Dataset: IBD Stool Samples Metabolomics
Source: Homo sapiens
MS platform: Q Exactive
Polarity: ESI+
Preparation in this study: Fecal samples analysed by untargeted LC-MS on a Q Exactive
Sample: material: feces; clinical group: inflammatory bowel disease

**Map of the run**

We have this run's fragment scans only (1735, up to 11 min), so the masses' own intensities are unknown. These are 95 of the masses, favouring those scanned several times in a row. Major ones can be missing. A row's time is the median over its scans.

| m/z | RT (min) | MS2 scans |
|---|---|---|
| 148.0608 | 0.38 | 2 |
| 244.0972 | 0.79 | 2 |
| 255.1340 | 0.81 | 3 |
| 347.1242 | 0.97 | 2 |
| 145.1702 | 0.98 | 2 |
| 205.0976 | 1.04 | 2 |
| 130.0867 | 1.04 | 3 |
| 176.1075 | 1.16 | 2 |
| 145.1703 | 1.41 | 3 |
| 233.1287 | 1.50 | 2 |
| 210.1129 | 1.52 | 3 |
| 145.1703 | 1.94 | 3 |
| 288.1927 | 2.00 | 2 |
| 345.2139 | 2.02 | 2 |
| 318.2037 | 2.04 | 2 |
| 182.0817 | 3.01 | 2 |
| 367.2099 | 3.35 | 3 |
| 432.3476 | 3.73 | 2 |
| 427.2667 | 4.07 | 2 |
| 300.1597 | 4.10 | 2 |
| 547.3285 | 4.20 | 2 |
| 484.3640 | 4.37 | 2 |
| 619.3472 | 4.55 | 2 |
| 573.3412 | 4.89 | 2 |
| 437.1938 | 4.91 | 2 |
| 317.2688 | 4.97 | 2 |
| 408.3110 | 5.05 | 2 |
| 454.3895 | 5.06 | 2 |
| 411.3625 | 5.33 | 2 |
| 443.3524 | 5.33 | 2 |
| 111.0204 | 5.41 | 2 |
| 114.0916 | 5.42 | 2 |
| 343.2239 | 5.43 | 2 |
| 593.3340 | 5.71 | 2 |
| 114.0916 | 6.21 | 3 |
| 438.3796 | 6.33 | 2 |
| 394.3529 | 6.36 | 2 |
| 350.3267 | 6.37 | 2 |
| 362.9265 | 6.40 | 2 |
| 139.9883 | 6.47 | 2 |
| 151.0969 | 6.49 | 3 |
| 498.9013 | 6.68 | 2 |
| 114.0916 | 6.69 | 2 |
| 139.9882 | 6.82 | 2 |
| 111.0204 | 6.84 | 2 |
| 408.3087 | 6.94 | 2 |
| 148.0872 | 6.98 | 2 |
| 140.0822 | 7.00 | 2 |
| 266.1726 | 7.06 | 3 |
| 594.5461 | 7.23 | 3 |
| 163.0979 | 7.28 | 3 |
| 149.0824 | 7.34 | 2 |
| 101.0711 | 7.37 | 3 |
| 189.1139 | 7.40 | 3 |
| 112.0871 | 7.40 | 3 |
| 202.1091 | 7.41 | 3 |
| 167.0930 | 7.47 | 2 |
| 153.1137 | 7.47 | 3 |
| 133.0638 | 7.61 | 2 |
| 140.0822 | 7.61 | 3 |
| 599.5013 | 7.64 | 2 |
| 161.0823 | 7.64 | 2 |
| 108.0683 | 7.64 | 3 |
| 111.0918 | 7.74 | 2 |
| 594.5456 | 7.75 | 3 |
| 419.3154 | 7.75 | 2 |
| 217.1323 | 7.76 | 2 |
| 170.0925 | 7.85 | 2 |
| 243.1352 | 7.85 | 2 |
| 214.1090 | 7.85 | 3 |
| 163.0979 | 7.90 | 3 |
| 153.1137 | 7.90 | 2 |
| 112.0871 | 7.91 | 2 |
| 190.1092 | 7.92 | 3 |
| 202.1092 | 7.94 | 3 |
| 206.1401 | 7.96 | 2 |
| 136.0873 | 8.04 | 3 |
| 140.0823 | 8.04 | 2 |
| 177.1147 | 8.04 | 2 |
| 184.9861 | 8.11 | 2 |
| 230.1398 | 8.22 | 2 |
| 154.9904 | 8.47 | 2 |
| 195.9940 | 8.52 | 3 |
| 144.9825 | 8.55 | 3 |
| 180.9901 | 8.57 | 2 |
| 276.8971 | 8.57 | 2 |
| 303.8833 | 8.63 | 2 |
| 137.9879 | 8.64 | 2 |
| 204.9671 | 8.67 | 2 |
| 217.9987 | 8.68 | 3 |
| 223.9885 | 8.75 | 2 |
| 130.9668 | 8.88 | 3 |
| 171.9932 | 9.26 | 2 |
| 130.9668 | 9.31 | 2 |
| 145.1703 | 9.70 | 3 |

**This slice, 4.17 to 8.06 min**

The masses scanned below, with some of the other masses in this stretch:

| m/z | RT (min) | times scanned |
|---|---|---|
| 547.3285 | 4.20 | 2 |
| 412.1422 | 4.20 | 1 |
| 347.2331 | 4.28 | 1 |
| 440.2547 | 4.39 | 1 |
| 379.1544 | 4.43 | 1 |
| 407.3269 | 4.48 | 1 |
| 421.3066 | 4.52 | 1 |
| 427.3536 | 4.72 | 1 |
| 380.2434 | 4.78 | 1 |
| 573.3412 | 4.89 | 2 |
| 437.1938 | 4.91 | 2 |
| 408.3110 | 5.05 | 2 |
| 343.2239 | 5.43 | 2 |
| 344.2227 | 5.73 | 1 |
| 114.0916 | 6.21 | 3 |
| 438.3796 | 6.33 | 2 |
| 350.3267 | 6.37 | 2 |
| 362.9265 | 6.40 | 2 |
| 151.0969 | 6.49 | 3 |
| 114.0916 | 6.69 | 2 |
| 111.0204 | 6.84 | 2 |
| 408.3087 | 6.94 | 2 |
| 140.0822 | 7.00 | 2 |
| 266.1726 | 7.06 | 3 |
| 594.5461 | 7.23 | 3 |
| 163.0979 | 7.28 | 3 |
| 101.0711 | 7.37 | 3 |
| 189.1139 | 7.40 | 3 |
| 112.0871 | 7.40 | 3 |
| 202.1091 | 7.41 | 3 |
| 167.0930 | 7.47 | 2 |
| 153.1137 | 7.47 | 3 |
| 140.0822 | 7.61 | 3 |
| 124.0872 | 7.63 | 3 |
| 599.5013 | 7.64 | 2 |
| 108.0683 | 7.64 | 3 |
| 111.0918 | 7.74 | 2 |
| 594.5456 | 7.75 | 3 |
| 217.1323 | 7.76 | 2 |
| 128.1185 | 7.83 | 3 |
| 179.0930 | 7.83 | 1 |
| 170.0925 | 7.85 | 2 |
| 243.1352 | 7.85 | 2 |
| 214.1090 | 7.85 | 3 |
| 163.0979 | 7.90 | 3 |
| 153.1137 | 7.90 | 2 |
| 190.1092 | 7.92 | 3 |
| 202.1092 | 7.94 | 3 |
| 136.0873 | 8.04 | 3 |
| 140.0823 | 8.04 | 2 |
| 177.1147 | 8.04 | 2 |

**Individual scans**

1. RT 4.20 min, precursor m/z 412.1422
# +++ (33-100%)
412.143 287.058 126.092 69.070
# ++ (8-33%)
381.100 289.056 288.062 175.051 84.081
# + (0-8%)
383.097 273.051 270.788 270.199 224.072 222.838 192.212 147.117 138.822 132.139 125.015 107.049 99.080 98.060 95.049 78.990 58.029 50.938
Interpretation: Mass differences fit CH5N to 381.100. By mass alone: 126.092 C7H12NO+, 107.049 C7H7O+, 99.080 C6H11O+, 98.060 C5H8NO+, 84.081 C5H10N+, 69.070 C5H9+, 58.029 C2H4NO+. Commonly read as 84.081 (lysine or pipecolate immonium), though other structures fit. Formula candidates: C22H23ClN3O3+ 0.11. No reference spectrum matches.

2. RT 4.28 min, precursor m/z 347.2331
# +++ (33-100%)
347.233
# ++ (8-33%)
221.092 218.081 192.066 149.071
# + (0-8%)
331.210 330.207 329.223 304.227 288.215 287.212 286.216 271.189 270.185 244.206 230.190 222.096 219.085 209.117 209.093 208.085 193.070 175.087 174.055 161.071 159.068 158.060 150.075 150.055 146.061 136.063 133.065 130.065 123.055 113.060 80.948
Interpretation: C20H31N2O3+; most likely C20H30N2O3 as [M+H]+. No structure assigned.
Assigned peaks: 113.060 C6H9O2+; 123.055 C6H7N2O+; 130.065 C9H8N+; 133.065 C9H9O+; 136.063 C7H8N2O+•; 146.061 C9H8NO+; 149.071 C8H9N2O+; 150.055 C8H8NO2+; 158.060 C10H8NO+; 159.068 C10H9NO+•; 161.071 C9H9N2O+; 174.055 C10H8NO2+; 175.087 C10H11N2O+; 192.066 C10H10NO3+; 208.085 C10H12N2O3+•; 209.093 C10H13N2O3+; 209.117 C12H17O3+; 218.081 C12H12NO3+; 221.092 C11H13N2O3+; 230.190 C16H24N+; 244.206 C17H26N+; 270.185 C18H24NO+; 286.216 C19H28NO+; 287.212 C18H27N2O+; 304.227 C19H30NO2+; 329.223 C20H29N2O2+; 330.207 C20H28NO3+; 347.233 precursor

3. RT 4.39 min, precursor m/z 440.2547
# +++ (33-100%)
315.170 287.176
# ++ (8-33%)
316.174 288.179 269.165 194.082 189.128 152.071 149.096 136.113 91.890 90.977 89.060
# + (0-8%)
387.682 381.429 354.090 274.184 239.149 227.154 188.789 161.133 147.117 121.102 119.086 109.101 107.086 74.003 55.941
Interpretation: Ion formula probably C25H34N3O4+. This ion alone may not settle the call.
Assigned peaks: 107.086 C8H11+; 109.101 C8H13+; 119.086 C9H11+; 121.102 C9H13+; 136.113 C9H14N+; 147.117 C11H15+; 149.096 C10H13O+; 152.071 C8H10NO2+; 161.133 C12H17+; 189.128 C13H17O+; 194.082 C10H12NO3+; 227.154 C15H19N2+; 269.165 C17H21N2O+; 287.176 C17H23N2O2+; 315.170 C18H23N2O3+

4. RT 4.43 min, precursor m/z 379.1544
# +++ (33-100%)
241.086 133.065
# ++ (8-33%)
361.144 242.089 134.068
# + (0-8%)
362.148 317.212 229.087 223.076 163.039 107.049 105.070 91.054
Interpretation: The ion is C23H23O5+.
Assigned peaks: 105.070 C8H9+; 133.065 C9H9O+; 241.086 C15H13O3+; 361.144 C23H21O4+

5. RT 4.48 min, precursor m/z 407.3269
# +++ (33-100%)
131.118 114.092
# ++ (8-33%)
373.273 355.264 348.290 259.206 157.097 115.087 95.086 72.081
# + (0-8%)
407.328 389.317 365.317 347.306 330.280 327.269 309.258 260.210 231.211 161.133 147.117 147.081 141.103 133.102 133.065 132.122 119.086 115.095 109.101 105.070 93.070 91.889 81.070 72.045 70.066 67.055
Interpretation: The ion is C24H43N2O3+.
Assigned peaks: 70.066 C4H8N+; 72.081 C4H10N+; 81.070 C6H9+; 95.086 C7H11+; 114.092 C6H12NO+; 115.087 C5H11N2O+; 131.118 C6H15N2O+; 133.102 C10H13+; 141.103 C7H13N2O+; 147.117 C11H15+; 157.097 C7H13N2O2+; 231.211 C17H27+; 259.206 C18H27O+; 330.280 C22H36NO+; 348.290 C22H38NO2+; 365.317 C22H41N2O2+; 389.317 C24H41N2O2+; 407.328 precursor

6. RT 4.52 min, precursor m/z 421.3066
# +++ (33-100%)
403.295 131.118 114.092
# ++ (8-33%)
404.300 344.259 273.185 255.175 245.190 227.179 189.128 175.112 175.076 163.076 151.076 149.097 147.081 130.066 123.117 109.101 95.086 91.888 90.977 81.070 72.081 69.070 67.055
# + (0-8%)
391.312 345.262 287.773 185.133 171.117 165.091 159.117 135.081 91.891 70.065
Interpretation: C24H41N2O4+; most likely C24H40N2O4 as [M+H]+. No structure assigned.
Assigned peaks: 67.055 C5H7+; 69.070 C5H9+; 70.065 C4H8N+; 72.081 C4H10N+; 81.070 C6H9+; 95.086 C7H11+; 109.101 C8H13+; 114.092 C6H12NO+; 123.117 C9H15+; 130.066 C9H8N+; 131.118 C6H15N2O+; 135.081 C9H11O+; 147.081 C10H11O+; 149.097 C10H13O+; 151.076 C9H11O2+; 159.117 C12H15+; 163.076 C10H11O2+; 165.091 C10H13O2+; 171.117 C13H15+; 175.076 C11H11O2+; 175.112 C12H15O+; 185.133 C14H17+; 189.128 C13H17O+; 227.179 C17H23+; 245.190 C17H25O+; 273.185 C18H25O2+; 344.259 C22H34NO2+; 403.295 C24H39N2O3+

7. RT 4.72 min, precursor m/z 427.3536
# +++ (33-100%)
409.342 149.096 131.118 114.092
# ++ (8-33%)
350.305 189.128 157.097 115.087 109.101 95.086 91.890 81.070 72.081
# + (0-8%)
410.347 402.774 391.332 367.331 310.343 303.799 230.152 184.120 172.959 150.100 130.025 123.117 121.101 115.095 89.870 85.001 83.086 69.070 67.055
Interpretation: C24H47N2O4+; most likely C24H46N2O4 as [M+H]+. No structure assigned.
Assigned peaks: 67.055 C5H7+; 72.081 C4H10N+; 81.070 C6H9+; 83.086 C6H11+; 95.086 C7H11+; 109.101 C8H13+; 114.092 C6H12NO+; 115.087 C5H11N2O+; 121.101 C9H13+; 123.117 C9H15+; 131.118 C6H15N2O+; 149.096 C10H13O+; 157.097 C7H13N2O2+; 189.128 C13H17O+; 350.305 C22H40NO2+; 391.332 C24H43N2O2+; 409.342 C24H45N2O3+

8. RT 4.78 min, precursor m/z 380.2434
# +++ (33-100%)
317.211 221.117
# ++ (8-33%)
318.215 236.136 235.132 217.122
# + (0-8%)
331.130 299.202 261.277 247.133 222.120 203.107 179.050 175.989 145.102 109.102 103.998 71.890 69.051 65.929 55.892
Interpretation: C21H34NO5+; most likely C21H30O5 as [M+NH4]+. No structure assigned. Likely class: Prenol lipids.
Assigned peaks: 145.102 C11H13+; 203.107 C13H15O2+; 217.122 C14H17O2+; 221.117 C13H17O3+; 235.132 C14H19O3+; 247.133 C15H19O3+; 299.202 C20H27O2+; 317.211 C20H29O3+

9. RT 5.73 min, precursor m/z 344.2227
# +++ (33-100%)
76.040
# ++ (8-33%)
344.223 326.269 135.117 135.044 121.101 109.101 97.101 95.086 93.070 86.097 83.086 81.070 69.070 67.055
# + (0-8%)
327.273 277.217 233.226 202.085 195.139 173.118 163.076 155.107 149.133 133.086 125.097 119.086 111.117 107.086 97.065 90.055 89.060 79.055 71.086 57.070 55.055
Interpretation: Ion formula probably C21H30NO3+. A better scan would help confirm this.
Assigned peaks: 55.055 C4H7+; 57.070 C4H9+; 67.055 C5H7+; 69.070 C5H9+; 71.086 C5H11+; 76.040 C2H6NO2+; 79.055 C6H7+; 81.070 C6H9+; 83.086 C6H11+; 86.097 C5H12N+; 90.055 C3H8NO2+; 93.070 C7H9+; 95.086 C7H11+; 97.065 C6H9O+; 97.101 C7H13+; 107.086 C8H11+; 109.101 C8H13+; 121.101 C9H13+; 135.044 C8H7O2+; 135.117 C10H15+; 149.133 C11H17+; 155.107 C9H15O2+; 173.118 C9H17O3+; 195.139 C12H19O2+; 277.217 C18H29O2+; 344.223 precursor

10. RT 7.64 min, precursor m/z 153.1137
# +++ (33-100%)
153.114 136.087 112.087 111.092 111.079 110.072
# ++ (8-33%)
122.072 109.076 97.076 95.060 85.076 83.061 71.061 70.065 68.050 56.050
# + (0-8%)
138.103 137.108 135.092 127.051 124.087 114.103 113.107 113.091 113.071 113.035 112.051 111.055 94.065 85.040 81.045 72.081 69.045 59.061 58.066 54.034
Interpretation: The ion is C7H13N4+.
Assigned peaks: 54.034 C3H4N+; 56.050 C3H6N+; 58.066 C3H8N+; 59.061 C2H7N2+; 68.050 C4H6N+; 69.045 C3H5N2+; 70.065 C4H8N+; 71.061 C3H7N2+; 72.081 C4H10N+; 81.045 C4H5N2+; 83.061 C4H7N2+; 85.076 C4H9N2+; 94.065 C6H8N+; 95.060 C5H7N2+; 97.076 C5H9N2+; 109.076 C6H9N2+; 110.072 C5H8N3+; 111.092 C6H11N2+; 112.087 C5H10N3+; 113.107 C6H13N2+; 114.103 C5H12N3+; 122.072 C6H8N3+; 124.087 C6H10N3+; 136.087 C7H10N3+; 153.114 precursor

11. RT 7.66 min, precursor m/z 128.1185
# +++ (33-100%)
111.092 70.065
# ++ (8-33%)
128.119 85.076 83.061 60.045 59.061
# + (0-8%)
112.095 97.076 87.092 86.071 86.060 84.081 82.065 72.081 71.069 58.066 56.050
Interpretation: The ion is C6H14N3+.
Possible structures for C6H13N3 [M+H]+ (probability): 2-(2-methyl-4,5-dihydroimidazol-1-yl)ethanamine, CC1=NCCN1CCN 0.10; none of these 0.90
Assigned peaks: 59.061 C2H7N2+; 70.065 C4H8N+; 83.061 C4H7N2+; 84.081 C5H10N+; 85.076 C4H9N2+; 111.092 C6H11N2+; 128.119 precursor

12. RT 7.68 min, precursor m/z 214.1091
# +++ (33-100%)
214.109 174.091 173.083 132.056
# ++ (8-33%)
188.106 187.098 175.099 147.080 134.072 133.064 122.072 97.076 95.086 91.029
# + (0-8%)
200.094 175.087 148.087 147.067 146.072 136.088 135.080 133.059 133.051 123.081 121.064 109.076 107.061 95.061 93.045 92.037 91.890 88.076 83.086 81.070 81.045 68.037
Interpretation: The ion is C11H12N5+.
Assigned peaks: 81.045 C4H5N2+; 81.070 C6H9+; 91.029 C5H3N2+; 93.045 C5H5N2+; 95.061 C5H7N2+; 97.076 C5H9N2+; 107.061 C6H7N2+; 109.076 C6H9N2+; 122.072 C6H8N3+; 132.056 C7H6N3+; 133.064 C7H7N3+•; 134.072 C7H8N3+; 136.088 C7H10N3+; 146.072 C8H8N3+; 147.067 C7H7N4+; 148.087 C8H10N3+; 173.083 C9H9N4+; 174.091 C9H10N4+•; 175.099 C9H11N4+; 187.098 C10H11N4+; 200.094 C10H10N5+; 214.109 precursor

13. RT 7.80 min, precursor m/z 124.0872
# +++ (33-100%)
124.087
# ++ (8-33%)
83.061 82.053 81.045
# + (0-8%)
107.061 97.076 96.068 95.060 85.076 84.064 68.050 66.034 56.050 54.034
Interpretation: The ion is C6H10N3+.
Assigned peaks: 54.034 C3H4N+; 56.050 C3H6N+; 68.050 C4H6N+; 81.045 C4H5N2+; 83.061 C4H7N2+; 95.060 C5H7N2+; 97.076 C5H9N2+; 107.061 C6H7N2+; 124.087 precursor

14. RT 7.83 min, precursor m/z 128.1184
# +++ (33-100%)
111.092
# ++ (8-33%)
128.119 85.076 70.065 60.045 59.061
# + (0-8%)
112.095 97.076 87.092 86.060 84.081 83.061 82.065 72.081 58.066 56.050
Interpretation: The ion is C6H14N3+.
Possible structures for C6H13N3 [M+H]+ (probability): 2-(2-methyl-4,5-dihydroimidazol-1-yl)ethanamine, CC1=NCCN1CCN 0.10; none of these 0.90
Assigned peaks: 59.061 C2H7N2+; 70.065 C4H8N+; 83.061 C4H7N2+; 84.081 C5H10N+; 85.076 C4H9N2+; 111.092 C6H11N2+; 128.119 precursor

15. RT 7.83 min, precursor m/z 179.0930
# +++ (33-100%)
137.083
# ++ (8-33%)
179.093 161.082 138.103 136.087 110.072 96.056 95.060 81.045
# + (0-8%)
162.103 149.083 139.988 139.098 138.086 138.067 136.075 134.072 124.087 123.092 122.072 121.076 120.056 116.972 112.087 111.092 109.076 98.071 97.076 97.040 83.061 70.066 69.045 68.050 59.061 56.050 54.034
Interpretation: The ion is C8H11N4O+.
Assigned peaks: 56.050 C3H6N+; 68.050 C4H6N+; 81.045 C4H5N2+; 95.060 C5H7N2+; 96.056 C4H6N3+; 97.076 C5H9N2+; 110.072 C5H8N3+; 112.087 C5H10N3+; 120.056 C6H6N3+; 122.072 C6H8N3+; 136.087 C7H10N3+; 137.083 C6H9N4+; 138.067 C6H8N3O+; 161.082 C8H9N4+; 179.093 precursor

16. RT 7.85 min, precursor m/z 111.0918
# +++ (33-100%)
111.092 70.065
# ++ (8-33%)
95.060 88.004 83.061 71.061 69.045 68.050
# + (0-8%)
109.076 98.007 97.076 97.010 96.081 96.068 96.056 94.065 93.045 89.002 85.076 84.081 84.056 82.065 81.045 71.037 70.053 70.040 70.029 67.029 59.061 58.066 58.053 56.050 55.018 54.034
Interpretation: The ion is C6H11N2+.
Assigned peaks: 54.034 C3H4N+; 56.050 C3H6N+; 58.066 C3H8N+; 68.050 C4H6N+; 69.045 C3H5N2+; 70.065 C4H8N+; 71.061 C3H7N2+; 81.045 C4H5N2+; 82.065 C5H8N+; 83.061 C4H7N2+; 84.081 C5H10N+; 85.076 C4H9N2+; 94.065 C6H8N+; 95.060 C5H7N2+; 111.092 precursor

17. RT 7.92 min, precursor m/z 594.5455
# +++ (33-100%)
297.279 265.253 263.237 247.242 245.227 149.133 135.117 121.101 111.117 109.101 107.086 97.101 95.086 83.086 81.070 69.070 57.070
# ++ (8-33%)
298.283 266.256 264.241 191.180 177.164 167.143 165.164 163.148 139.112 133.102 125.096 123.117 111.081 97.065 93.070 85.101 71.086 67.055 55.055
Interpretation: The ion is C37H72NO4+. Likely class: Fatty Acyls.
Assigned peaks: 55.055 C4H7+; 57.070 C4H9+; 67.055 C5H7+; 69.070 C5H9+; 71.086 C5H11+; 81.070 C6H9+; 83.086 C6H11+; 85.101 C6H13+; 93.070 C7H9+; 95.086 C7H11+; 97.065 C6H9O+; 97.101 C7H13+; 107.086 C8H11+; 109.101 C8H13+; 111.081 C7H11O+; 111.117 C8H15+; 121.101 C9H13+; 123.117 C9H15+; 125.096 C8H13O+; 133.102 C10H13+; 135.117 C10H15+; 139.112 C9H15O+; 149.133 C11H17+; 163.148 C12H19+; 165.164 C12H21+; 167.143 C11H19O+; 177.164 C13H21+; 191.180 C14H23+; 245.227 C18H29+; 247.242 C18H31+; 263.237 C18H31O+; 265.253 C18H33O+; 297.279 C19H37O2+

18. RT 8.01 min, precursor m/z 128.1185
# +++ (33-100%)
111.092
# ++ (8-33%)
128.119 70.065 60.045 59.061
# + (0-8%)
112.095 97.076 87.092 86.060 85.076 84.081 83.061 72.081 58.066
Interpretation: The ion is C6H14N3+.
Possible structures for C6H13N3 [M+H]+ (probability): 2-(2-methyl-4,5-dihydroimidazol-1-yl)ethanamine, CC1=NCCN1CCN 0.10; none of these 0.90
Assigned peaks: 59.061 C2H7N2+; 70.065 C4H8N+; 83.061 C4H7N2+; 84.081 C5H10N+; 85.076 C4H9N2+; 111.092 C6H11N2+; 128.119 precursor

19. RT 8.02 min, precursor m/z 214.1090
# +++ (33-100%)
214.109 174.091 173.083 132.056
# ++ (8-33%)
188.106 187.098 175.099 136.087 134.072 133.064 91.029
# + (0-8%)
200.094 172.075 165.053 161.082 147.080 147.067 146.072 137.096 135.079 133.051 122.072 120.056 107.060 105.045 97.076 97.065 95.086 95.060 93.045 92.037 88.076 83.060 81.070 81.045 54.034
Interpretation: The ion is C11H12N5+.
Assigned peaks: 54.034 C3H4N+; 81.045 C4H5N2+; 81.070 C6H9+; 91.029 C5H3N2+; 93.045 C5H5N2+; 95.060 C5H7N2+; 97.076 C5H9N2+; 107.060 C6H7N2+; 120.056 C6H6N3+; 122.072 C6H8N3+; 132.056 C7H6N3+; 133.051 C6H5N4+; 133.064 C7H7N3+•; 134.072 C7H8N3+; 136.087 C7H10N3+; 146.072 C8H8N3+; 147.067 C7H7N4+; 161.082 C8H9N4+; 173.083 C9H9N4+; 174.091 C9H10N4+•; 175.099 C9H11N4+; 187.098 C10H11N4+; 188.106 C10H12N4+•; 200.094 C10H10N5+; 214.109 precursor

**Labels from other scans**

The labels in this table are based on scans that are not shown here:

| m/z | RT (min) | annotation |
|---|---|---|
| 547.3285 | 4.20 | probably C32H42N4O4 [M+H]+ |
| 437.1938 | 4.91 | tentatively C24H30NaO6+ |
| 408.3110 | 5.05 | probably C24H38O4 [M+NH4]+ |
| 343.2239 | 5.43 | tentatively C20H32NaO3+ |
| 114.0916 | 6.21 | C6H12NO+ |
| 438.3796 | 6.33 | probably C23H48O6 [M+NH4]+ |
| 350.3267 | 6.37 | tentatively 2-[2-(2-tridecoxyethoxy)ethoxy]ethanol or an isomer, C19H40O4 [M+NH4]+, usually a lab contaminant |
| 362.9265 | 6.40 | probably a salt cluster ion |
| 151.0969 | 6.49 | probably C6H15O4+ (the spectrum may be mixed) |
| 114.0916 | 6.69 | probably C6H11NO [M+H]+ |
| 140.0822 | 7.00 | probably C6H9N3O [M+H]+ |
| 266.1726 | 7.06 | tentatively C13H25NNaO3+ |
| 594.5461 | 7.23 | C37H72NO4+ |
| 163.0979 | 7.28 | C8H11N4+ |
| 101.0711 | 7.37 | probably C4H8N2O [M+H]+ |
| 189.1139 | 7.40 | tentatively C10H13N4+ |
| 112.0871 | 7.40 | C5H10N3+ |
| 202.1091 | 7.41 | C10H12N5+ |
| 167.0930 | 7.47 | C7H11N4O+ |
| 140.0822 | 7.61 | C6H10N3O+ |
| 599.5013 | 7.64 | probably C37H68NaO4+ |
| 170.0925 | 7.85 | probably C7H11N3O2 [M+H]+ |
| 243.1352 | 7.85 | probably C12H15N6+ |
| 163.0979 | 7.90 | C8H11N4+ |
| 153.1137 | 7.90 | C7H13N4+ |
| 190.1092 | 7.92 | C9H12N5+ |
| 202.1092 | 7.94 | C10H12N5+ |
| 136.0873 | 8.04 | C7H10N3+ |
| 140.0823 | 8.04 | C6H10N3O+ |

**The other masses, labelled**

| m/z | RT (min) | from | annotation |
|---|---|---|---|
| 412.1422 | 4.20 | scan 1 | no label |
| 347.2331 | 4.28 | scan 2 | probably C20H30N2O3 [M+H]+ |
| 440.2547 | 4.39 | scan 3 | tentatively C25H34N3O4+ |
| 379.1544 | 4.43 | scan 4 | C23H23O5+ |
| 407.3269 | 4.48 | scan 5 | C24H43N2O3+ |
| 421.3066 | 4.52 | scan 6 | probably C24H40N2O4 [M+H]+ |
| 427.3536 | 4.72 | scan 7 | probably C24H46N2O4 [M+H]+ |
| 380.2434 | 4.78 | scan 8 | probably C21H30O5 [M+NH4]+ |
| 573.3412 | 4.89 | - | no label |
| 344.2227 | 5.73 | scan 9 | tentatively C21H30NO3+ |
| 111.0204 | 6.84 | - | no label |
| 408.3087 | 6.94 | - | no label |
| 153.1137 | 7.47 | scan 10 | C7H13N4+ |
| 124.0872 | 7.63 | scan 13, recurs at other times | C6H10N3+ (perhaps background, or a peak's tail) |
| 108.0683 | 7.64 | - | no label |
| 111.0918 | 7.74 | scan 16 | C6H11N2+ |
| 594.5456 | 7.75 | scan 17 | C37H72NO4+ |
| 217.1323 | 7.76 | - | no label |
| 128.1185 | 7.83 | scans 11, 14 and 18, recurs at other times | C6H14N3+ (perhaps background, or a peak's tail) |
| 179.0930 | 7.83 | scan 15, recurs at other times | C8H11N4O+ (perhaps background, or a peak's tail) |
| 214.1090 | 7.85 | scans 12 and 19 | C11H12N5+ |
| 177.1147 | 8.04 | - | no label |